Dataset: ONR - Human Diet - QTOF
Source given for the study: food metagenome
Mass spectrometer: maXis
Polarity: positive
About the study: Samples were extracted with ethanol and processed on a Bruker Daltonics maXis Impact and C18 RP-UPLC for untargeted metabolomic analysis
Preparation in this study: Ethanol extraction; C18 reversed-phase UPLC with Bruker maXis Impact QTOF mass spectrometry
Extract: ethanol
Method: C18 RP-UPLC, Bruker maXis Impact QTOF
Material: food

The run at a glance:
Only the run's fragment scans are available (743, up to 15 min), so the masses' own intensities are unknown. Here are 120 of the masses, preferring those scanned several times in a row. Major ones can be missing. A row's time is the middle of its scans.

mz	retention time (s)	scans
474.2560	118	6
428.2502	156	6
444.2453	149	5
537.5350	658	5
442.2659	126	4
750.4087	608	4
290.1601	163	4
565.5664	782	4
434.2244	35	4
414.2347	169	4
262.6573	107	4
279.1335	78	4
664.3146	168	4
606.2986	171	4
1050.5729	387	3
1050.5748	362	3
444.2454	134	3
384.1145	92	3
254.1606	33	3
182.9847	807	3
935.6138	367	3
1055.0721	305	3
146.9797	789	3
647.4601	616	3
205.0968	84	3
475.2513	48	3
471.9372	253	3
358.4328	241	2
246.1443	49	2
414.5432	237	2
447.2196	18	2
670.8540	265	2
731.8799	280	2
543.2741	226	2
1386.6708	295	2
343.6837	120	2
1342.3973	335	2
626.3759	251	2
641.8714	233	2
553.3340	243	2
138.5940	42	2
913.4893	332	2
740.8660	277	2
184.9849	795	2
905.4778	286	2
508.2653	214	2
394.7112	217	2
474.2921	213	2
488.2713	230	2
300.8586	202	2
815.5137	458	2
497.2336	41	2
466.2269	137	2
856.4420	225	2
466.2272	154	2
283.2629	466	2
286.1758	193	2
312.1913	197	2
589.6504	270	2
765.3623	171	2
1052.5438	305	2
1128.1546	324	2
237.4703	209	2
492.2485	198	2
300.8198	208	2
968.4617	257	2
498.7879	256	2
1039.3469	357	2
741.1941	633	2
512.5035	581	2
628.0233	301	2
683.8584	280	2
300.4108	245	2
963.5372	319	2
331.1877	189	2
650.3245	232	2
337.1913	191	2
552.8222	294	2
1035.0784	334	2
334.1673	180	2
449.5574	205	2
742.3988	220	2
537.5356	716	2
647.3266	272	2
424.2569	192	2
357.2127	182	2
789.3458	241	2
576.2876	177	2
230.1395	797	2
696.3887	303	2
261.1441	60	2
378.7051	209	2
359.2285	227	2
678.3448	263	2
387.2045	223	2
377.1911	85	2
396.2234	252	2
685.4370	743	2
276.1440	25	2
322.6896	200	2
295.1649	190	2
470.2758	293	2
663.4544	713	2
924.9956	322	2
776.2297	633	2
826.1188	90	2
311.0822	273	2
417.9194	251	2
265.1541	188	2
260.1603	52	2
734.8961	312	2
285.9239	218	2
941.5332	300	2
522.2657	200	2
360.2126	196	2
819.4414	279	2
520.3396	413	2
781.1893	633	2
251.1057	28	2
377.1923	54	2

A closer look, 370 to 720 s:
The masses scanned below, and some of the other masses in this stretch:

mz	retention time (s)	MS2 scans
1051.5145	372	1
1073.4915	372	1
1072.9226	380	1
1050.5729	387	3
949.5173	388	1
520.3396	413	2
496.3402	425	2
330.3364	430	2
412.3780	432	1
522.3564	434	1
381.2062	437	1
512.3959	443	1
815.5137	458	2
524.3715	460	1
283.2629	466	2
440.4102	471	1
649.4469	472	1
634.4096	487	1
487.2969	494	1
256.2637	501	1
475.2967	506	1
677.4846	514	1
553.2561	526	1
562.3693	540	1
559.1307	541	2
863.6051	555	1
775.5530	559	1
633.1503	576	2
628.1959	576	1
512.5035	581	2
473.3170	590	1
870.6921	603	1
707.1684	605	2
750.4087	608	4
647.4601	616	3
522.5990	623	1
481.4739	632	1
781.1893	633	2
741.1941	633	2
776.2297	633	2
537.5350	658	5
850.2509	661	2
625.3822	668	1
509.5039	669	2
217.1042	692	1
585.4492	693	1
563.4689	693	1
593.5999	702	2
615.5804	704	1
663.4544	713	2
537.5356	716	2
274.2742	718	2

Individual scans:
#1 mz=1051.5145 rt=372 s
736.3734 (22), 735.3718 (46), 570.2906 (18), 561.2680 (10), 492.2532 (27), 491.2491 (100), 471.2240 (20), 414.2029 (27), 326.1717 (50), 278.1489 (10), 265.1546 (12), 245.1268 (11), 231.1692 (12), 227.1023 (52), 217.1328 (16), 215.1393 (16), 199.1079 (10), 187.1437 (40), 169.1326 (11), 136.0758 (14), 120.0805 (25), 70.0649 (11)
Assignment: Low-mass fragments fit 136.0758 C8H10NO+, 70.0649 C4H8N+.

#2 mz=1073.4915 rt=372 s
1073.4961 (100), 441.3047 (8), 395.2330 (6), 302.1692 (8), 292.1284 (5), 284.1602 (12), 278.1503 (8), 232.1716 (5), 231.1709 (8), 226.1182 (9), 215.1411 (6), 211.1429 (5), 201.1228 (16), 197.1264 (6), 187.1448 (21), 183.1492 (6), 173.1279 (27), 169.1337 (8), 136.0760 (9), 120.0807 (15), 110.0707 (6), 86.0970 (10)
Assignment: Low-mass fragments fit 169.1337 C9H17N2O+, 136.0760 C8H10NO+, 86.0970 C5H12N+. Commonly read as 136.0760 (tyrosine immonium), 86.0970 (leucine or isoleucine immonium), though other structures fit.

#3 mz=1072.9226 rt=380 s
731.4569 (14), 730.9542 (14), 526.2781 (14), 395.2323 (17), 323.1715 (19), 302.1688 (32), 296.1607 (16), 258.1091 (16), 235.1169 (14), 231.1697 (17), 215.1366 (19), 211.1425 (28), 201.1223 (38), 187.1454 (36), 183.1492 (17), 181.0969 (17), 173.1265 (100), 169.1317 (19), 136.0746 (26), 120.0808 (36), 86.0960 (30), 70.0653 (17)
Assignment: Low-mass fragments fit 86.0960 C5H12N+, 70.0653 C4H8N+. Commonly read as 86.0960 (leucine or isoleucine immonium), 70.0653 (proline immonium), though other structures fit.

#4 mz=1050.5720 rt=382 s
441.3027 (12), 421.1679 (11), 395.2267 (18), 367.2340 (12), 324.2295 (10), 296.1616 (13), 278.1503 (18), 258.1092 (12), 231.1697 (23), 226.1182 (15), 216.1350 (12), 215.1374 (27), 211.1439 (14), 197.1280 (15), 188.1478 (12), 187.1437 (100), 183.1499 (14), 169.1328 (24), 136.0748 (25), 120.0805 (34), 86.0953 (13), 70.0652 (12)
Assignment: Low-mass fragments fit 86.0953 C5H12N+, 70.0652 C4H8N+.

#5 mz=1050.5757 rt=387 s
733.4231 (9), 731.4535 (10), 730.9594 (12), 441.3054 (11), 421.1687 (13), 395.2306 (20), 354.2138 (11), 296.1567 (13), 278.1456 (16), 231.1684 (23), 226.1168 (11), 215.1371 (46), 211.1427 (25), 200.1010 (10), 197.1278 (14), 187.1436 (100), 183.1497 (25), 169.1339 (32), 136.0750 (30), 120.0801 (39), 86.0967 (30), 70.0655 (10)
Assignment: Low-mass fragments fit 169.1339 C9H17N2O+, 86.0967 C5H12N+, 70.0655 C4H8N+. Commonly read as 86.0967 (leucine or isoleucine immonium), though other structures fit.

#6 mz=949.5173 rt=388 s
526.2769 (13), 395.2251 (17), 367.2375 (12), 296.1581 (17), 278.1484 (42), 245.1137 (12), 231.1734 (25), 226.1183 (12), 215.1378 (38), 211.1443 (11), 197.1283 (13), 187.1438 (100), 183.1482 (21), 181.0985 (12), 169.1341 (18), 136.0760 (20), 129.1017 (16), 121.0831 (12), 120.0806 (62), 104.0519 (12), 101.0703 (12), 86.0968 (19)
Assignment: Low-mass fragments fit 136.0760 C8H10NO+, 101.0703 C4H9N2O+, 86.0968 C5H12N+. Commonly read as 136.0760 (tyrosine immonium), 86.0968 (leucine or isoleucine immonium), though other structures fit.

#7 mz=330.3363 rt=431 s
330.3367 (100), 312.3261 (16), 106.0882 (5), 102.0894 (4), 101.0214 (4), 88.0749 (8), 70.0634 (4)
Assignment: C20H44NO2+; most likely C20H43NO2 as [M+H]+. No structure assigned. A better scan would help confirm this.
Peak formulas, by exact mass:
- 88.0749 = C4H10NO+
- 312.3261 = C20H42NO+
- 330.3367 = precursor
Structure candidates, most likely first:
- 2-[hexadecyl(2-hydroxyethyl)amino]ethanol, CCCCCCCCCCCCCCCCN(CCO)CCO as [M+H]+ 0.47
- eicosanoate, CCCCCCCCCCCCCCCCCCCC(=O)O as [M+NH4]+ 0.03
- not listed 0.50

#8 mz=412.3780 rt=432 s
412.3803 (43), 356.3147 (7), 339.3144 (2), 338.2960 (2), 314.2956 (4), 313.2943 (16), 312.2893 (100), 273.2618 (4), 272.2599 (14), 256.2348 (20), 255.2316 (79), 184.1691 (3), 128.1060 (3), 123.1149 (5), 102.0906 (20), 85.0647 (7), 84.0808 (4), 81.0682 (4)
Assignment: C25H50NO3+; most likely C25H49NO3 as [M+H]+. No structure assigned.
Peak formulas, by exact mass:
- 84.0808 = C5H10N+
- 85.0647 = C5H9O+
- 102.0906 = C5H12NO+
- 255.2316 = C16H31O2+
- 312.2893 = C19H38NO2+
- 356.3147 = C21H42NO3+
- 412.3803 = precursor
Structure candidates for C25H49NO3 [M+H]+, most likely first:
- CCCCCCCCCCCCCC(=O)OCCN1C(C)(C)CC(O)CC1(C)C (in silico) 0.18
- not listed 0.82

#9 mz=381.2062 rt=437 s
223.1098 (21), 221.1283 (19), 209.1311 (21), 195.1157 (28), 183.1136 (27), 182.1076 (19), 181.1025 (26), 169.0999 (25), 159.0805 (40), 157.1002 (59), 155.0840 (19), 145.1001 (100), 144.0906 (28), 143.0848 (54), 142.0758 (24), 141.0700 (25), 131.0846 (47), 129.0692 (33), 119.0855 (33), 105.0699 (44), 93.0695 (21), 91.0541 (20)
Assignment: Best ion formula, uncertain: C24H29O4+.
Peak formulas, by exact mass:
- 91.0541 = C7H7+
- 93.0695 = C7H9+
- 105.0699 = C8H9+
- 119.0855 = C9H11+
- 129.0692 = C10H9+
- 131.0846 = C10H11+
- 141.0700 = C11H9+
- 143.0848 = C11H11+
- 145.1001 = C11H13+
- 155.0840 = C12H11+
- 157.1002 = C12H13+
- 159.0805 = C11H11O+
- 169.0999 = C13H13+
- 182.1076 = C14H14+•
- 195.1157 = C15H15+
- 209.1311 = C16H17+
- 223.1098 = C16H15O+
Structure candidates for C24H28O4 [M+H]+, most likely first:
- norbixin, CC(C=CC=C(C)C=CC(=O)O)=CC=CC=C(C)C=CC=C(C)C=CC(=O)O 0.19
- not listed 0.81

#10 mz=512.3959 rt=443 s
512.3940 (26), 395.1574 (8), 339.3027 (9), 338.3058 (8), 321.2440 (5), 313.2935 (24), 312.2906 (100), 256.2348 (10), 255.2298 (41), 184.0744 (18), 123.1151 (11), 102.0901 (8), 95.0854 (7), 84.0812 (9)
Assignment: Low-mass fragments fit 95.0854 C7H11+, 84.0812 C5H10N+.

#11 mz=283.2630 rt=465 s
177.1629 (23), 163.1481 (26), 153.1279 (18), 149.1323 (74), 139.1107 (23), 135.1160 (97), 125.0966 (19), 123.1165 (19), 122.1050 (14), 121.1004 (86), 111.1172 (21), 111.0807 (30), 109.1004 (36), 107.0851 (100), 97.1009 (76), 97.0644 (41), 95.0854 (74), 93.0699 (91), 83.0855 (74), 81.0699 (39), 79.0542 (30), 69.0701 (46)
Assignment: Ion formula C18H35O2+; adduct and structure open. Class: Fatty Acyls.
Peak formulas, by exact mass:
- 69.0701 = C5H9+
- 79.0542 = C6H7+
- 81.0699 = C6H9+
- 83.0855 = C6H11+
- 93.0699 = C7H9+
- 95.0854 = C7H11+
- 97.0644 = C6H9O+
- 97.1009 = C7H13+
- 107.0851 = C8H11+
- 109.1004 = C8H13+
- 111.0807 = C7H11O+
- 111.1172 = C8H15+
- 121.1004 = C9H13+
- 123.1165 = C9H15+
- 125.0966 = C8H13O+
- 135.1160 = C10H15+
- 139.1107 = C9H15O+
- 149.1323 = C11H17+

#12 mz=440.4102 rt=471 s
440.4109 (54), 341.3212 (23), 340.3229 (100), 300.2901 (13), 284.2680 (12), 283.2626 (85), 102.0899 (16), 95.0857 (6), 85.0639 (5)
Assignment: C27H54NO3+; most likely C27H53NO3 as [M+H]+. No structure assigned.
Peak formulas, by exact mass:
- 85.0639 = C5H9O+
- 95.0857 = C7H11+
- 102.0899 = C5H12NO+
- 283.2626 = C18H35O2+
- 300.2901 = C18H38NO2+
- 341.3212 = C25H41+
- 440.4109 = precursor
Structure candidates for C27H53NO3 [M+H]+, most likely first:
- CCCCCCCCCCCCCCCC(=O)OCCN1C(C)(C)CC(O)CC1(C)C (in silico) 0.20
- not listed 0.80

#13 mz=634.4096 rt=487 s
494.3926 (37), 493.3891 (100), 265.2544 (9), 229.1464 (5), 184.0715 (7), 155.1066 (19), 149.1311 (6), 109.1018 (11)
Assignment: Ion formula C32H61NO9P+; adduct and structure open.
Peak formulas, by exact mass:
- 109.1018 = C8H13+
- 149.1311 = C11H17+
- 155.1066 = C9H15O2+
- 184.0715 = C5H15NO4P+
- 493.3891 = C30H53O5+

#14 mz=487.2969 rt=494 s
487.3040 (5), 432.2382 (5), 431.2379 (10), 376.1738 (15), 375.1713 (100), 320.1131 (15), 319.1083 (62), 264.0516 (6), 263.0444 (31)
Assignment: Tentatively CC(C)(C)c1cc2c(c(C(C)(C)C)c1)OP(=O)(O)Oc1c(cc(C(C)(C)C)cc1C(C)(C)C)C2 (C29H43O4P, [M+H]+).
Peak formulas, by exact mass:
- 263.0444 = C13H12O4P+
- 319.1083 = C17H20O4P+
- 375.1713 = C21H28O4P+
Structure candidates for C29H43O4P [M+H]+, most likely first:
- CC(C)(C)c1cc2c(c(C(C)(C)C)c1)OP(=O)(O)Oc1c(cc(C(C)(C)C)cc1C(C)(C)C)C2 0.53
- CC(C)(C)c1ccc2c(C(C)(C)C)c1Cc1c(C(C)(C)C)ccc(c1C(C)(C)C)OP(=O)(O)O2 0.04
- COP1(=O)Oc2c(cc(C(C)(C)C)cc2C(C)(C)C)-c2cc(C(C)(C)C)cc(C(C)(C)C)c2O1 0.04
- CC(C)(C)c1cc2c(c(C(C)(C)C)c1)Cc1c(cc(C(C)(C)C)cc1C(C)(C)C)OP(=O)(O)O2 0.04
- not listed 0.35

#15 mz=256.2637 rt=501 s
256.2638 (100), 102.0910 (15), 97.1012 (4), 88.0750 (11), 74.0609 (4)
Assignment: [M+H]+ of C16H33NO; probably Palmitamide, CCCCCCCCCCCCCCCC(N)=O or a near isomer.
Peak formulas, by exact mass:
- 88.0750 = C4H10NO+
- 97.1012 = C7H13+
- 102.0910 = C5H12NO+
- 256.2638 = precursor
Structure candidates for C16H33NO [M+H]+, most likely first:
- Palmitamide, CCCCCCCCCCCCCCCC(N)=O 0.48
- not listed 0.52

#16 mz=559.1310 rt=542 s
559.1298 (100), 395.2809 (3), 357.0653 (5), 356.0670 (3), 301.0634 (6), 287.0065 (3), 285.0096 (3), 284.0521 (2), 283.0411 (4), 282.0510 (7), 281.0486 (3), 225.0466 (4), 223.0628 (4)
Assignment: Reads as siloxane background ion. A better scan would help confirm this.

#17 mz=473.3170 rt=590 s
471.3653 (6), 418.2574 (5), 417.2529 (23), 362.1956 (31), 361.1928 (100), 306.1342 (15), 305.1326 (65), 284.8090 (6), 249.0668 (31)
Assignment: C29H46O3P+; most likely C29H45O3P as [M+H]+. No structure assigned.
Peak formulas, by exact mass:
- 249.0668 = C13H14O3P+
- 361.1928 = C21H30O3P+
- 417.2529 = C25H38O3P+
Structure candidates for C29H45O3P [M+H]+, most likely first:
- CC(C)(C)c1ccc(OP(C)(=O)Oc2ccc(C(C)(C)C)cc2C(C)(C)C)c(C(C)(C)C)c1 0.25
- bis(2,4-ditert-butylphenyl) methyl phosphite, COP(Oc1ccc(C(C)(C)C)cc1C(C)(C)C)Oc1ccc(C(C)(C)C)cc1C(C)(C)C 0.14
- Cc1cc(C(C)(C)C)c(OP(O)Oc2ccc(C(C)(C)C)cc2C(C)(C)C)c(C(C)(C)C)c1 0.11
- not listed 0.50

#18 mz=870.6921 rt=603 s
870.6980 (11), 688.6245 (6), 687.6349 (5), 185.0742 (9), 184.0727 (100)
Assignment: Probably PC 42:2, C50H96NO8P, as [M+H]+.
Peak formulas, by exact mass:
- 184.0727 = C5H15NO4P+
- 688.6245 = C44H82NO4+
- 870.6980 = precursor

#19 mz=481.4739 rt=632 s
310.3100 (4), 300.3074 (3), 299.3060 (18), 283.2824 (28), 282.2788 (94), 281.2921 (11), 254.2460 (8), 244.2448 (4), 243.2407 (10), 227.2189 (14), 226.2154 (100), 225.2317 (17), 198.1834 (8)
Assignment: C30H61N2O2+; most likely C30H60N2O2 as [M+H]+. No structure assigned.
Peak formulas, by exact mass:
- 198.1834 = C12H24NO+
- 225.2317 = C14H29N2+
- 226.2154 = C14H28NO+
- 243.2407 = C14H31N2O+
- 254.2460 = C16H32NO+
- 282.2788 = C18H36NO+
- 299.3060 = C18H39N2O+
Structure candidates for C30H60N2O2 [M+H]+, most likely first:
- CCCCCCCCCCCCCCCC(=O)NCCNC(=O)CCCCCCCCCCC (in silico) 0.18
- not listed 0.82

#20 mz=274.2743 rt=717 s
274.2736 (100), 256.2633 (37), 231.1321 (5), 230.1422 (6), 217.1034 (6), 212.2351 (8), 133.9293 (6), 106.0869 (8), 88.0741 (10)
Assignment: C16H36NO2+; most likely C16H35NO2 as [M+H]+. No structure assigned.
Peak formulas, by exact mass:
- 106.0869 = C4H12NO2+
- 212.2351 = C14H30N+
- 256.2633 = C16H34NO+
- 274.2736 = precursor
Structure candidates for C16H35NO2 [M+H]+, most likely first:
- Lauryldiethanolamine, CCCCCCCCCCCCN(CCO)CCO 0.33
- not listed 0.67

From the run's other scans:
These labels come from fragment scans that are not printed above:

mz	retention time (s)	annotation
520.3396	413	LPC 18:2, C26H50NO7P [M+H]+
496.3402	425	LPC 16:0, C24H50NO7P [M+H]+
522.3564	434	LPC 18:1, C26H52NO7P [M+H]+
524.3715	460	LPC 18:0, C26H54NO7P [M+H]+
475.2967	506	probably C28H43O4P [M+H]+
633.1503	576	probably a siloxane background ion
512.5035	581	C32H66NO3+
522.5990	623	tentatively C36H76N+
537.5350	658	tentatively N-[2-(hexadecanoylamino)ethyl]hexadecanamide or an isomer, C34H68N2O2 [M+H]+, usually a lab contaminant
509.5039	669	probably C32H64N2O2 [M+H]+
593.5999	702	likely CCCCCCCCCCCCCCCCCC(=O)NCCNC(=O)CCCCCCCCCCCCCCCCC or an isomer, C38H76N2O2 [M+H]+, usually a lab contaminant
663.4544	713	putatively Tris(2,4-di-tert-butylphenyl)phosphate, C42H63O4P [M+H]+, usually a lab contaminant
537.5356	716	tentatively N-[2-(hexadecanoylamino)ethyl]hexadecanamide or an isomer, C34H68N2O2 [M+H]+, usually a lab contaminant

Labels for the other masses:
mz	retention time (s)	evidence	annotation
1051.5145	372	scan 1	unknown
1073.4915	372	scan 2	unknown
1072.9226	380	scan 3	unknown
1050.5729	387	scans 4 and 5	unknown
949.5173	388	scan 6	unknown
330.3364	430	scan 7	probably C20H43NO2 [M+H]+
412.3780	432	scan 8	probably C25H49NO3 [M+H]+
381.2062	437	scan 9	tentatively C24H29O4+
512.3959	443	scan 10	unknown
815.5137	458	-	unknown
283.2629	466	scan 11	C18H35O2+
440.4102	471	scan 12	probably C27H53NO3 [M+H]+
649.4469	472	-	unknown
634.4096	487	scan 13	C32H61NO9P+
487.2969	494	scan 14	tentatively CC(C)(C)c1cc2c(c(C(C)(C)C)c1)OP(=O)(O)Oc1c(cc(C(C)(C)C)cc1C(C)(C)C)C2, C29H43O4P [M+H]+, usually a lab contaminant
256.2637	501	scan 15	likely Palmitamide or an isomer, C16H33NO [M+H]+, usually a lab contaminant
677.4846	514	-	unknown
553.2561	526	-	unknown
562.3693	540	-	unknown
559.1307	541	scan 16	probably a siloxane background ion
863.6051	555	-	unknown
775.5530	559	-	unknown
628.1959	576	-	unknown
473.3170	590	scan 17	probably C29H45O3P [M+H]+
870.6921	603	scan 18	likely PC 42:2, C50H96NO8P [M+H]+
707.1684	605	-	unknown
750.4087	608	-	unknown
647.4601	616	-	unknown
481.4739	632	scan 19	probably C30H60N2O2 [M+H]+
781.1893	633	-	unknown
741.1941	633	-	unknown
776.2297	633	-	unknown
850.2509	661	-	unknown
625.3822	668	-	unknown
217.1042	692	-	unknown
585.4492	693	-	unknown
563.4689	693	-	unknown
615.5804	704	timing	probably [M+Na]+ of the molecule that gives 593.5999 (C38H76N2O2), usually a lab contaminant
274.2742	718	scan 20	probably C16H35NO2 [M+H]+

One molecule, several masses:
- At 702 s, 2 masses probably come from one molecule, likely CCCCCCCCCCCCCCCCCC(=O)NCCNC(=O)CCCCCCCCCCCCCCCCC or an isomer (C38H76N2O2), usually a lab contaminant: 593.5999 [M+H]+ and 615.5804 [M+Na]+.